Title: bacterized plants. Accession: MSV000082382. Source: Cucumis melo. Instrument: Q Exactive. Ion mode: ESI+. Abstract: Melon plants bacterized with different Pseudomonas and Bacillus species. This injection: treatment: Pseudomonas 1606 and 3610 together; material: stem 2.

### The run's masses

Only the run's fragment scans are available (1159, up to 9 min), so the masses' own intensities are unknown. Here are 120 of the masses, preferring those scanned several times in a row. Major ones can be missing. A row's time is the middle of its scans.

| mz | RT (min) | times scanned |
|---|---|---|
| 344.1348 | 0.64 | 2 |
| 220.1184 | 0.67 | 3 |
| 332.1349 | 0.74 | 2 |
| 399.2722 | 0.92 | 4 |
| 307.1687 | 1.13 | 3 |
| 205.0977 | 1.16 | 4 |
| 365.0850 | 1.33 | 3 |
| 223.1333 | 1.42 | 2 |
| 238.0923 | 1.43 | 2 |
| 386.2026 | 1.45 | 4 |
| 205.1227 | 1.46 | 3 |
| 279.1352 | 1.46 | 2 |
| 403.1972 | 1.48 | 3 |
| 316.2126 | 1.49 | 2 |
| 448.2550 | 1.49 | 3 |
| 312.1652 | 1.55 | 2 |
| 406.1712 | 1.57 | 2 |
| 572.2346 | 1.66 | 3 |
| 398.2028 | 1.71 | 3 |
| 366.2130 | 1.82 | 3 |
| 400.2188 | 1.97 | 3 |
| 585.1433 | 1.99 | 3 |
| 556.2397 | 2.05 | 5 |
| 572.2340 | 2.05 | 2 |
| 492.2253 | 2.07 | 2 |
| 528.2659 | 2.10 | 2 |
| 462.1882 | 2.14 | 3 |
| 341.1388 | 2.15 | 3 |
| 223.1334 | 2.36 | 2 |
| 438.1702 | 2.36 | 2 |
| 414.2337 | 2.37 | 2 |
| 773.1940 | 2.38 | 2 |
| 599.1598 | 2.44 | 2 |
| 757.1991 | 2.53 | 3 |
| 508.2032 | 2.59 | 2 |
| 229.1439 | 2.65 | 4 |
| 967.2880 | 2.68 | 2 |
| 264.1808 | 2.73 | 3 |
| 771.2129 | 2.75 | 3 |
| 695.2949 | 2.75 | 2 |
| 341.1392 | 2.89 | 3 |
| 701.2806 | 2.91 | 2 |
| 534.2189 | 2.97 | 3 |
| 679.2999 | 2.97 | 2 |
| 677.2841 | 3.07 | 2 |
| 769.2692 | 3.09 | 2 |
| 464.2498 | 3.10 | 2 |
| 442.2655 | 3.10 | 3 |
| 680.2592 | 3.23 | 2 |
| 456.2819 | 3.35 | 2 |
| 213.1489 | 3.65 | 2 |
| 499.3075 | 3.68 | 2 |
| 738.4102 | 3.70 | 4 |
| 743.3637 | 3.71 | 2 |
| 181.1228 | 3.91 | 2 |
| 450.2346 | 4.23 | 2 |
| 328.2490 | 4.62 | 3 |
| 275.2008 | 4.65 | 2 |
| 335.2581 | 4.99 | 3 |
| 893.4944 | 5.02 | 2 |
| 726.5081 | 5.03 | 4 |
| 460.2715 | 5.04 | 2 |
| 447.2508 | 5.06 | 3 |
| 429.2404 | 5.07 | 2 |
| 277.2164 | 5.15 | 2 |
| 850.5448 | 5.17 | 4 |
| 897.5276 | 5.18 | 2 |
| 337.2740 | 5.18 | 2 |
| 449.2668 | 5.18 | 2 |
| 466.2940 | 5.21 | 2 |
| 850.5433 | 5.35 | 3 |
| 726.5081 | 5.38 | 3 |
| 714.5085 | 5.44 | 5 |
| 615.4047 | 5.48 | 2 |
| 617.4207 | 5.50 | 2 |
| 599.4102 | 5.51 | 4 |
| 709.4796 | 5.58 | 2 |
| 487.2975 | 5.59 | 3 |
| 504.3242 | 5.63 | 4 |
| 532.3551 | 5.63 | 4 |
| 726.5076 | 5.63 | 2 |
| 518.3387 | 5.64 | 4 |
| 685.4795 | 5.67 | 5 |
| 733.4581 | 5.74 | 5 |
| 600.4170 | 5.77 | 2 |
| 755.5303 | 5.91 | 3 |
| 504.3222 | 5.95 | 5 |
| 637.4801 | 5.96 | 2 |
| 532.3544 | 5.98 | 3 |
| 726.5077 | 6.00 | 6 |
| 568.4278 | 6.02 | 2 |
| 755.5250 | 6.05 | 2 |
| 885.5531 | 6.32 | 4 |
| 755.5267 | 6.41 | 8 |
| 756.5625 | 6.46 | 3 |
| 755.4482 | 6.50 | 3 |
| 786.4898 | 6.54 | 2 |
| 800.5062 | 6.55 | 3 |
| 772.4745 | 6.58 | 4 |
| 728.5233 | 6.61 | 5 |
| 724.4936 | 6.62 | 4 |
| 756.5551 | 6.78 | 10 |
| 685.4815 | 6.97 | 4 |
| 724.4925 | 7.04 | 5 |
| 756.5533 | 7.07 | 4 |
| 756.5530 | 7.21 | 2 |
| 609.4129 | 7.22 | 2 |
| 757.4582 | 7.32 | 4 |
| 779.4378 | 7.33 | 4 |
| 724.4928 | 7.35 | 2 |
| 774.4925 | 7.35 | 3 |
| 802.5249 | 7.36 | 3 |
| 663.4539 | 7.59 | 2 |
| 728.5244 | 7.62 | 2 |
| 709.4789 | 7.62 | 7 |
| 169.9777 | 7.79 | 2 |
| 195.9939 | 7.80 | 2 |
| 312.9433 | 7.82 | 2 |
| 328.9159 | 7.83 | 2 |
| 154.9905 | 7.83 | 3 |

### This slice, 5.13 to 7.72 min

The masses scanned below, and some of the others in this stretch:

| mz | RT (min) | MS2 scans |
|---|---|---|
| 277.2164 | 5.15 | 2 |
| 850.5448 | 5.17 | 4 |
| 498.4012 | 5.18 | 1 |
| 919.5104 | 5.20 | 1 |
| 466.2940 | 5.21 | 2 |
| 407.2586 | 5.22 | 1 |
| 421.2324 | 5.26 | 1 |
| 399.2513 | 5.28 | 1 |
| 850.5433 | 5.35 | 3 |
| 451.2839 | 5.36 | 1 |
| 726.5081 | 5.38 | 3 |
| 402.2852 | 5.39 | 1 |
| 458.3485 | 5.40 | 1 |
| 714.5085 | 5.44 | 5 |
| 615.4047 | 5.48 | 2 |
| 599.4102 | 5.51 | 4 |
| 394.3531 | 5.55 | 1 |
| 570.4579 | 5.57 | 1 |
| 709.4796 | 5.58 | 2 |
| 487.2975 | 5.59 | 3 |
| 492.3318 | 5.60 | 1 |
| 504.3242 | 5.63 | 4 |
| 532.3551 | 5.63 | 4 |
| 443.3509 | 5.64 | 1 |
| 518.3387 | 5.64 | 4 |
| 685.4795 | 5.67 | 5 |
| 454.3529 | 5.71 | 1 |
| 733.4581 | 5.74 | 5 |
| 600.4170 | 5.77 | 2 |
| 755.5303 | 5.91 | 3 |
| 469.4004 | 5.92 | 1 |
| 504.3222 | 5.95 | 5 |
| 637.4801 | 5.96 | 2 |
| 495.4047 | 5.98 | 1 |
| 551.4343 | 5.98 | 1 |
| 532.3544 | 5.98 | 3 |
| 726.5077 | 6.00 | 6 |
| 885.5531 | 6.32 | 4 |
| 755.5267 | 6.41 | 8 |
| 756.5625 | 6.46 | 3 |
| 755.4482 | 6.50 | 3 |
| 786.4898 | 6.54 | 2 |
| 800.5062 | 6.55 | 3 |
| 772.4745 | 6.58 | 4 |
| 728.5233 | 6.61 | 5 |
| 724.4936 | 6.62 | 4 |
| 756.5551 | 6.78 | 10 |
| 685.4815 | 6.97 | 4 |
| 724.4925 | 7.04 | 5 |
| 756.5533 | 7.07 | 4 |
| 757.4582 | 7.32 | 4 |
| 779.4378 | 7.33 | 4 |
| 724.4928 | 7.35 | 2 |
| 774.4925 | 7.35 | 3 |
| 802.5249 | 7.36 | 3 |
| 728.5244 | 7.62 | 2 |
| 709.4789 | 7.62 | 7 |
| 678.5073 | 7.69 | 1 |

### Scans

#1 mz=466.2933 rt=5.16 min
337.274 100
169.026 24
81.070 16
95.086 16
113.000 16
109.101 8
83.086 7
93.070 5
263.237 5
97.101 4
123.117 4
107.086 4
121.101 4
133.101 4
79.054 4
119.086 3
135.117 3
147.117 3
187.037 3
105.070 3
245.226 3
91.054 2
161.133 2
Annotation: Tentatively CCCCCC=CCC=CCCCCCCCC(=O)OCC(O)COP(=O)(O)OC or a related isomer (C22H41O7P, [M+NH4]+). (p = 0.52).
Annotated peaks:
81.070 C6H9+
83.086 C6H11+
93.070 C7H9+
95.086 C7H11+
97.101 C7H13+
109.101 C8H13+
113.000 CH6O4P+
123.117 C9H15+
169.026 C4H10O5P+
263.237 C18H31O+
337.274 C21H37O3+

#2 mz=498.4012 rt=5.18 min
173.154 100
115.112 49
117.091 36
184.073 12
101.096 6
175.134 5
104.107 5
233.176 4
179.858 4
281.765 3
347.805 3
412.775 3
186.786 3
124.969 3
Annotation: C25H56NO8+; most likely C25H52O8 as [M+NH4]+. No structure assigned. (p = 0.97). Class: Organooxygen compounds.
Annotated peaks:
101.096 C6H13O+
115.112 C7H15O+
117.091 C6H13O2+
173.154 C10H21O2+
175.134 C9H19O3+

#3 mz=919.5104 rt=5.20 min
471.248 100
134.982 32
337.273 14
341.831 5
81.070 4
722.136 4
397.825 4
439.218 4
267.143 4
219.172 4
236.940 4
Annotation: Appears at about the same time as scan 1, and the two masses fit one molecule, C22H41O7P, as [M+NH4]+ there and [2M+Na]+ here. The ion is then C44H82NaO14P2+.
Annotated peaks:
81.070 C6H9+
134.982 CH5NaO4P+
337.273 C21H37O3+
471.248 C22H41NaO7P+

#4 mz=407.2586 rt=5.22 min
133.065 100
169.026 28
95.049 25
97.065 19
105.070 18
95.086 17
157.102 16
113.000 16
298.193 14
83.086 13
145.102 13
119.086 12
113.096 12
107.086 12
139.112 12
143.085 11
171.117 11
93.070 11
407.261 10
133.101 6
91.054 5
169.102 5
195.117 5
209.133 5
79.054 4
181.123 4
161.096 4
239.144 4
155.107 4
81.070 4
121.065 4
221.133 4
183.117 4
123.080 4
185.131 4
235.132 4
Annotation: Composition C27H35O3+; not identified further. (p = 0.99).
Annotated peaks:
79.054 C6H7+
81.070 C6H9+
83.086 C6H11+
91.054 C7H7+
93.070 C7H9+
95.049 C6H7O+
95.086 C7H11+
97.065 C6H9O+
105.070 C8H9+
107.086 C8H11+
113.096 C7H13O+
119.086 C9H11+
121.065 C8H9O+
133.065 C9H9O+
133.101 C10H13+
139.112 C9H15O+
143.085 C11H11+
145.102 C11H13+
155.107 C9H15O2+
157.102 C12H13+
161.096 C11H13O+
169.102 C13H13+
171.117 C13H15+
181.123 C11H17O2+
195.117 C15H15+
209.133 C16H17+
239.144 C17H19O+
298.193 C20H26O2+•
407.261 precursor

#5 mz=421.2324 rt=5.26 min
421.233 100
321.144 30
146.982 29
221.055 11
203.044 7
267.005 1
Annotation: C18H39NaO7P+; most likely C18H39O7P as [M+Na]+. No structure assigned. (p = 1.00). Class: Organic phosphoric acids and derivatives.
Candidates for C18H39O7P [M+Na]+, with the chance of each:
Tri(butoxyethyl)phosphate, CCCCOCCOP(=O)(OCCOCCCC)OCCOCCCC, p=0.17
other, p=0.83
Annotated peaks:
146.982 C2H5NaO4P+
221.055 C6H15NaO5P+
321.144 C12H27NaO6P+
421.233 precursor

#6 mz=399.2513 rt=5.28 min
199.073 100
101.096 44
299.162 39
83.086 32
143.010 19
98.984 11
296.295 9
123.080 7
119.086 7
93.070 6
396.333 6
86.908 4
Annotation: Appears at about the same time as scan 5, and together they fit one molecule, C18H39O7P, as [M+Na]+ there and [M+H]+ here. Level 3: C18H39O7P | [M+H]+ | Tri(butoxyethyl)phosphate or isomer | CCCCOCCOP(=O)(OCCOCCCC)OCCOCCCC.
Annotated peaks:
83.086 C6H11+
98.984 H4O4P+
101.096 C6H13O+
143.010 C2H8O5P+
199.073 C6H16O5P+
299.162 C12H28O6P+

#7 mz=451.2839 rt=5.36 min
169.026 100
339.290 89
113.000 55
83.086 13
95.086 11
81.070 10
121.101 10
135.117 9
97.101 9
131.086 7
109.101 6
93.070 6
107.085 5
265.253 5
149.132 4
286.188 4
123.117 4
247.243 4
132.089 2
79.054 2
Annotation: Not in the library, but it fragments like LPA 18:1 offset by +14.0157 = +CH2. So [M+H]+ of C22H43O7P. Probably one more CH2 (methylated form or homolog); the site is not known. The formula is firmer than the structure.
Annotated peaks:
81.070 C6H9+
83.086 C6H11+
93.070 C7H9+
95.086 C7H11+
97.101 C7H13+
107.085 C8H11+
109.101 C8H13+
113.000 CH6O4P+
121.101 C9H13+
123.117 C9H15+
135.117 C10H15+
149.132 C11H17+
169.026 C4H10O5P+
247.243 C18H31+
265.253 C18H33O+
339.290 C21H39O3+

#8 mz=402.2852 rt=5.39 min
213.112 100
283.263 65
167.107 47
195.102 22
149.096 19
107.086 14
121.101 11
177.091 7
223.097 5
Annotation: Tentative composition C21H40NO6+. (p = 0.66).
Annotated peaks:
107.086 C8H11+
121.101 C9H13+
149.096 C10H13O+
167.107 C10H15O2+
177.091 C11H13O2+
195.102 C11H15O3+
213.112 C11H17O4+
283.263 C18H35O2+

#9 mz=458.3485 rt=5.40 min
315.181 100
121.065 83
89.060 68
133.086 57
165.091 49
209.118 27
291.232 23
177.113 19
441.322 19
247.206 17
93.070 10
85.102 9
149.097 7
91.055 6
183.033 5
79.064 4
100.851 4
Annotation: Composition C25H48NO6+; not identified further. (p = 1.00).
Annotated peaks:
85.102 C6H13+
91.055 C7H7+
93.070 C7H9+
121.065 C8H9O+
149.097 C10H13O+
165.091 C10H13O2+
209.118 C12H17O3+
247.206 C17H27O+
315.181 C16H27O6+
441.322 C25H45O6+

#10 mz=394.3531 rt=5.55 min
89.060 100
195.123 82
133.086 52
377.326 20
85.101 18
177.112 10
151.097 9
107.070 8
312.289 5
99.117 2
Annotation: C21H48NO5+; most likely C21H44O5 as [M+NH4]+. No structure assigned. (p = 0.96). Class: Organooxygen compounds.
Candidates for C21H44O5 [M+NH4]+, with the chance of each:
2-[2-[2-(2-tridecoxyethoxy)ethoxy]ethoxy]ethanol, CCCCCCCCCCCCCOCCOCCOCCOCCO, p=0.13
2-[2-[2-(2-tridecan-7-yloxyethoxy)ethoxy]ethoxy]ethanol, CCCCCCC(CCCCCC)OCCOCCOCCOCCO, p=0.06
CCCCCCCCCCCC(C)OCCOCCOCCOCCO (in silico), p=0.04
other, p=0.77
Annotated peaks:
85.101 C6H13+
107.070 C4H11O3+
151.097 C6H15O4+
195.123 C8H19O5+
377.326 C21H45O5+

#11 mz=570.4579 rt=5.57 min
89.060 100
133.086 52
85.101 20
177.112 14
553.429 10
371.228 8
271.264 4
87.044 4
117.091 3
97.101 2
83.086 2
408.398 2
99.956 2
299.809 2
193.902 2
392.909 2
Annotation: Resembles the [M+NH4]+ spectrum of Polidocanol (CCCCCCCCCCCCOCCOCCOCCOCCOCCOCCOCCOCCOCCO, m/z 600.4681); the precursor differs by -CH2O. That gives C29H60O9 ([M+NH4]+). The link is tentative.
Annotated peaks:
83.086 C6H11+
85.101 C6H13+
87.044 C4H7O2+
89.060 C4H9O2+
97.101 C7H13+
117.091 C6H13O2+
133.086 C6H13O3+
177.112 C8H17O4+
271.264 C17H35O2+
371.228 C16H35O9+

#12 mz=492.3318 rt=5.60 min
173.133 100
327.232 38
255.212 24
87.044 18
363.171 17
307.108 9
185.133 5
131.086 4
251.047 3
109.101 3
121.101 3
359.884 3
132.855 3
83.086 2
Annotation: C28H46NO6+; most likely C28H42O6 as [M+NH4]+. No structure assigned. (p = 0.99). Class: Prenol lipids.
Candidates for C28H42O6 [M+NH4]+, with the chance of each:
CC(=O)OCCOCCOCCOC(=O)C1(C)CCCC2(C)c3ccc(C(C)C)cc3CCC12 (in silico), p=0.23
other, p=0.77
Annotated peaks:
87.044 C4H7O2+
173.133 C13H17+
185.133 C14H17+
255.212 C19H27+
327.232 C22H31O2+

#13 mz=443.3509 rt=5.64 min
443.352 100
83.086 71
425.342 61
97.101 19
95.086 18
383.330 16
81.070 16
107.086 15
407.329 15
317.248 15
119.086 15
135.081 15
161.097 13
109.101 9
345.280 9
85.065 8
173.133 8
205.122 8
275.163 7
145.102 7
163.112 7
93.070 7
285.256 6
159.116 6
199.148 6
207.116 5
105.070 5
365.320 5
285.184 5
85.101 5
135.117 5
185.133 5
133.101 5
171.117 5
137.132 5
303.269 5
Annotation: Composition C29H47O3+; not identified further. (p = 0.99). Class: Steroids and steroid derivatives.
Candidates for C29H46O3 [M+H]+, with the chance of each:
7-dehydroporiferasterol peroxide, CCC(C=CC(C)C1CCC2C1(C)CCC1C23C=CC2(CC(O)CCC12C)OO3)C(C)C, p=0.10
other, p=0.90
Annotated peaks:
81.070 C6H9+
83.086 C6H11+
85.065 C5H9O+
85.101 C6H13+
93.070 C7H9+
95.086 C7H11+
97.101 C7H13+
105.070 C8H9+
107.086 C8H11+
109.101 C8H13+
119.086 C9H11+
133.101 C10H13+
135.081 C9H11O+
135.117 C10H15+
137.132 C10H17+
145.102 C11H13+
159.116 C12H15+
163.112 C11H15O+
171.117 C13H15+
173.133 C13H17+
185.133 C14H17+
199.148 C15H19+
205.122 C13H17O2+
303.269 C21H35O+
317.248 C21H33O2+
345.280 C23H37O2+
365.320 C27H41+
383.330 C27H43O+
425.342 C29H45O2+
443.352 precursor

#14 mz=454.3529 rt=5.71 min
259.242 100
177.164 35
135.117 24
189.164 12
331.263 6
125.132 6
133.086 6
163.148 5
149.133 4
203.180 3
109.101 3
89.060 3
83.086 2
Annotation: Composition C26H48NO5+; not identified further. (p = 0.96). Class: Prenol lipids.
Annotated peaks:
125.132 C9H17+
135.117 C10H15+
149.133 C11H17+
163.148 C12H19+
177.164 C13H21+
189.164 C14H21+
259.242 C19H31+

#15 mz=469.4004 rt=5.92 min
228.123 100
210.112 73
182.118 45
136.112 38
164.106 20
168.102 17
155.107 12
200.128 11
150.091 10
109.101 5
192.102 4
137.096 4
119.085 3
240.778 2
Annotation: Formula only (level 4): C27H52N2O4, [M+H]+.
Annotated peaks:
109.101 C8H13+
136.112 C9H14N+
150.091 C9H12NO+
155.107 C9H15O2+
164.106 C10H14NO+
168.102 C9H14NO2+
182.118 C10H16NO2+
192.102 C11H14NO2+
200.128 C10H18NO3+
210.112 C11H16NO3+
228.123 C11H18NO4+

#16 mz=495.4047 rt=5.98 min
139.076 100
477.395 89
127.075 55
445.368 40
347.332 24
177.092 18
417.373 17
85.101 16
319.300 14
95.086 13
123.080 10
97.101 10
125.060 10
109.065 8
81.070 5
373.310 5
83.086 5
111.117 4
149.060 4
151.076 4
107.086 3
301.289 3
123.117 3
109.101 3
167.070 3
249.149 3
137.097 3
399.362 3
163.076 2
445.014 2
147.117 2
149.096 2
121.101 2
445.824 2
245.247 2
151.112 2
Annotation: Composition C30H55O5+; not identified further. (p = 0.99).
Annotated peaks:
81.070 C6H9+
83.086 C6H11+
85.101 C6H13+
95.086 C7H11+
97.101 C7H13+
109.065 C7H9O+
123.080 C8H11O+
125.060 C7H9O2+
127.075 C7H11O2+
139.076 C8H11O2+
177.092 C11H13O2+
319.300 C22H39O+
347.332 C24H43O+
417.373 C28H49O2+
445.368 C29H49O3+
477.395 C30H53O4+

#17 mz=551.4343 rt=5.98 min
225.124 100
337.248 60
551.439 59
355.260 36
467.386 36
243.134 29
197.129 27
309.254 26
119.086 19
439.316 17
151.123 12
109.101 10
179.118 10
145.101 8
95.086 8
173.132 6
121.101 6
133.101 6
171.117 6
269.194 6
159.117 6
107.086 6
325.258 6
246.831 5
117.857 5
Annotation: Fragments with one fitting formula: 171.117 C13H15+, 159.117 C12H15+, 151.123 C9H15N2+, 145.101 C11H13+, 133.101 C10H13+, 121.101 C9H13+, 119.086 C9H11+, 109.101 C8H13+, 107.086 C8H11+, 95.086 C7H11+. No confident formula. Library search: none.

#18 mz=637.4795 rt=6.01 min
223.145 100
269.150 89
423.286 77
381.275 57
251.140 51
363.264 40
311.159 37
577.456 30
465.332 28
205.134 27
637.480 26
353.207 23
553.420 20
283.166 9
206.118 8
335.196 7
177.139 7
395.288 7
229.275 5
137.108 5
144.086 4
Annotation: Candidate ion formulas, none certain: C36H65N2O7+, score 0.55. Assuming C36H65N2O7+: peaks explained: 553.420 C31H57N2O6+, 465.332 C26H45N2O5+, 423.286 C23H39N2O5+, 381.275 C21H37N2O4+, 363.264 C21H35N2O3+, 353.207 C18H29N2O5+, 335.196 C18H27N2O4+, 283.166 C14H23N2O4+, 269.150 C13H21N2O4+, 251.140 C13H19N2O3+, 223.145 C12H19N2O2+, 206.118 C12H16NO2+, 205.134 C12H17N2O+, 177.139 C11H17N2+, 137.108 C8H13N2+. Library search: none.

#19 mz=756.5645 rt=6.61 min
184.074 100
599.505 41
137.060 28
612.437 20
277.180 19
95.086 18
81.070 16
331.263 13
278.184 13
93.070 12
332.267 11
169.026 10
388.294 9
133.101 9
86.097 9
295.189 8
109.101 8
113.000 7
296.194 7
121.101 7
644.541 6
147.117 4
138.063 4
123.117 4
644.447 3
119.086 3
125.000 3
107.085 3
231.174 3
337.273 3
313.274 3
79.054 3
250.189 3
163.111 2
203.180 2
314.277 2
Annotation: Fragments with one fitting formula: 137.060 C8H9O2+, 133.101 C10H13+, 121.101 C9H13+, 109.101 C8H13+, 95.086 C7H11+, 93.070 C7H9+, 86.097 C5H12N+, 81.070 C6H9+. No confident formula. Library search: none.

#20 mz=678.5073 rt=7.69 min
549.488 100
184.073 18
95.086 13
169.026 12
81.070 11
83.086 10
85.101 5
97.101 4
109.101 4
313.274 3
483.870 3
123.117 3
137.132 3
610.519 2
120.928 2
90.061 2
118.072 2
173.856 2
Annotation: Composition C36H73NO8P+; not identified further. (p = 1.00).
Annotated peaks:
81.070 C6H9+
83.086 C6H11+
85.101 C6H13+
95.086 C7H11+
169.026 C4H10O5P+
184.073 C5H15NO4P+
549.488 C35H65O4+

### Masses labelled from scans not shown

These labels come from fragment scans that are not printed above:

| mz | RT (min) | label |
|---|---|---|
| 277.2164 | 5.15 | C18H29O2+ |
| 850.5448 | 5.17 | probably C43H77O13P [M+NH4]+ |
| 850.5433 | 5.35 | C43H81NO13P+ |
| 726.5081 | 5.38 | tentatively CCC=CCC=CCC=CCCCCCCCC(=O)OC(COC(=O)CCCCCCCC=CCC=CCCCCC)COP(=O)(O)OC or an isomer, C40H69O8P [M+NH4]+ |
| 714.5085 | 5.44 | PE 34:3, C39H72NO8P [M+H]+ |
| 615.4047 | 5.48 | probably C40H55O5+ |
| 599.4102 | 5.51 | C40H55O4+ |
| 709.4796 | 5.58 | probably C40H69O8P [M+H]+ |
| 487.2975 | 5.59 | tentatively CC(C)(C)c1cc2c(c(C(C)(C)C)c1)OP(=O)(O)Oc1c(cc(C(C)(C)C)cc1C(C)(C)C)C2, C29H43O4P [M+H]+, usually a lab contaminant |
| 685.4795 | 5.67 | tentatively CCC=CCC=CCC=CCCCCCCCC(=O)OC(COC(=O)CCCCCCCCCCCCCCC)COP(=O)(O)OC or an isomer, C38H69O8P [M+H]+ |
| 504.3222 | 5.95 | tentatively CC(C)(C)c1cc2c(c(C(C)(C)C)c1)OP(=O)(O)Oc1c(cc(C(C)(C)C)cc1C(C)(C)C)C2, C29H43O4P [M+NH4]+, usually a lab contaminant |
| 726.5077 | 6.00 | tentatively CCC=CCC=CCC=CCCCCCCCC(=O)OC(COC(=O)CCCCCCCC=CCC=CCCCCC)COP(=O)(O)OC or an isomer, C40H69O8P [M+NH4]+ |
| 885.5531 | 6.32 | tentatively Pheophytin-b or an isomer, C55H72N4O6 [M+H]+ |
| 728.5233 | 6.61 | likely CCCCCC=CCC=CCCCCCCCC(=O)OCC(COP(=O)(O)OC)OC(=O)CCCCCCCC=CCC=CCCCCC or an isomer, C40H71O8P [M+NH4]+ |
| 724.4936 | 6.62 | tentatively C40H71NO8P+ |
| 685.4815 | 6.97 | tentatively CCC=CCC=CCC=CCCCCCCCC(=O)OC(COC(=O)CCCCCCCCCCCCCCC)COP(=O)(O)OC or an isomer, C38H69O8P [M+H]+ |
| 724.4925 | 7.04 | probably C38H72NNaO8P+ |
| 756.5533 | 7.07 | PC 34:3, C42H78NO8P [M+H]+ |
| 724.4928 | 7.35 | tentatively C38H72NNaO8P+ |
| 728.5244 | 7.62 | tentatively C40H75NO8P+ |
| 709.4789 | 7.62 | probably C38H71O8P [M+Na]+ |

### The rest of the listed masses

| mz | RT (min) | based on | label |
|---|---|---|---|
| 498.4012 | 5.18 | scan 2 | probably C25H52O8 [M+NH4]+ |
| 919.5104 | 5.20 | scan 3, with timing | probably [2M+Na]+ of the molecule that gives 466.2940 (tentatively CCCCCC=CCC=CCCCCCCCC(=O)OCC(O)COP(=O)(O)OC or an isomer) |
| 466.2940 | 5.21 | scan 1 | tentatively CCCCCC=CCC=CCCCCCCCC(=O)OCC(O)COP(=O)(O)OC or an isomer, C22H41O7P [M+NH4]+ |
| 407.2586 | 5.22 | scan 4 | C27H35O3+ |
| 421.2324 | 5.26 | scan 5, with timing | probably [M+Na]+ of the molecule that gives 399.2513 (tentatively Tri(butoxyethyl)phosphate or an isomer), usually a lab contaminant |
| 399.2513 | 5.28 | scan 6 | tentatively Tri(butoxyethyl)phosphate or an isomer, C18H39O7P [M+H]+, usually a lab contaminant |
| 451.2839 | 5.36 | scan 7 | probably C22H43O7P [M+H]+ |
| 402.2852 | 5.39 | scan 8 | tentatively C21H40NO6+ |
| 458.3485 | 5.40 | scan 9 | C25H48NO6+ |
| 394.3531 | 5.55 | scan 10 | probably C21H44O5 [M+NH4]+ |
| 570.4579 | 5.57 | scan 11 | probably C29H60O9 [M+NH4]+ |
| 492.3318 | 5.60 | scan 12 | probably C28H42O6 [M+NH4]+ |
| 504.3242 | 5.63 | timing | probably [M+NH4]+ of the molecule that gives 487.2975 (C29H43O4P), usually a lab contaminant |
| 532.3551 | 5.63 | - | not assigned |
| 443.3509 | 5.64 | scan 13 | C29H47O3+ |
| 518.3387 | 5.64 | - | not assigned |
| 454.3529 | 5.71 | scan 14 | C26H48NO5+ |
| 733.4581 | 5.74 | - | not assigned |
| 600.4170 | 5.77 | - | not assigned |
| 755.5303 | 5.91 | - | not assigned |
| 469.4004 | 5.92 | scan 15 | probably C27H52N2O4 [M+H]+ |
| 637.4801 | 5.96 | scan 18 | not assigned |
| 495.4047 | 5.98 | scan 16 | C30H55O5+ |
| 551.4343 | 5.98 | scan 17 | not assigned |
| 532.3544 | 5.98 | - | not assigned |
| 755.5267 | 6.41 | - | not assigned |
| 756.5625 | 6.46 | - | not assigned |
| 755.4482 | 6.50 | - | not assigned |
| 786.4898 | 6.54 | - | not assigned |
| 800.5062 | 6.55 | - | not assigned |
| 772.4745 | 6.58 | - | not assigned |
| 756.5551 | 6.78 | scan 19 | not assigned |
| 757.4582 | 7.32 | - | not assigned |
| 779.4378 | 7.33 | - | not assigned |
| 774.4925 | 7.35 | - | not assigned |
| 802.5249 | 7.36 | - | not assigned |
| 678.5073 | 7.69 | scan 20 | C36H73NO8P+ |

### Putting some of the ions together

- At 5.21 min, 2 masses probably come from one molecule, tentatively CCCCCC=CCC=CCCCCCCCC(=O)OCC(O)COP(=O)(O)OC or an isomer (C22H41O7P): 466.2940 [M+NH4]+ and 919.5104 [2M+Na]+.
- At 5.28 min, 2 masses probably come from one molecule, tentatively Tri(butoxyethyl)phosphate or an isomer (C18H39O7P), usually a lab contaminant: 399.2513 [M+H]+ and 421.2324 [M+Na]+.
- At 5.59 min, 2 masses probably come from one molecule, tentatively CC(C)(C)c1cc2c(c(C(C)(C)C)c1)OP(=O)(O)Oc1c(cc(C(C)(C)C)cc1C(C)(C)C)C2 (C29H43O4P), usually a lab contaminant: 487.2975 [M+H]+ and 504.3242 [M+NH4]+.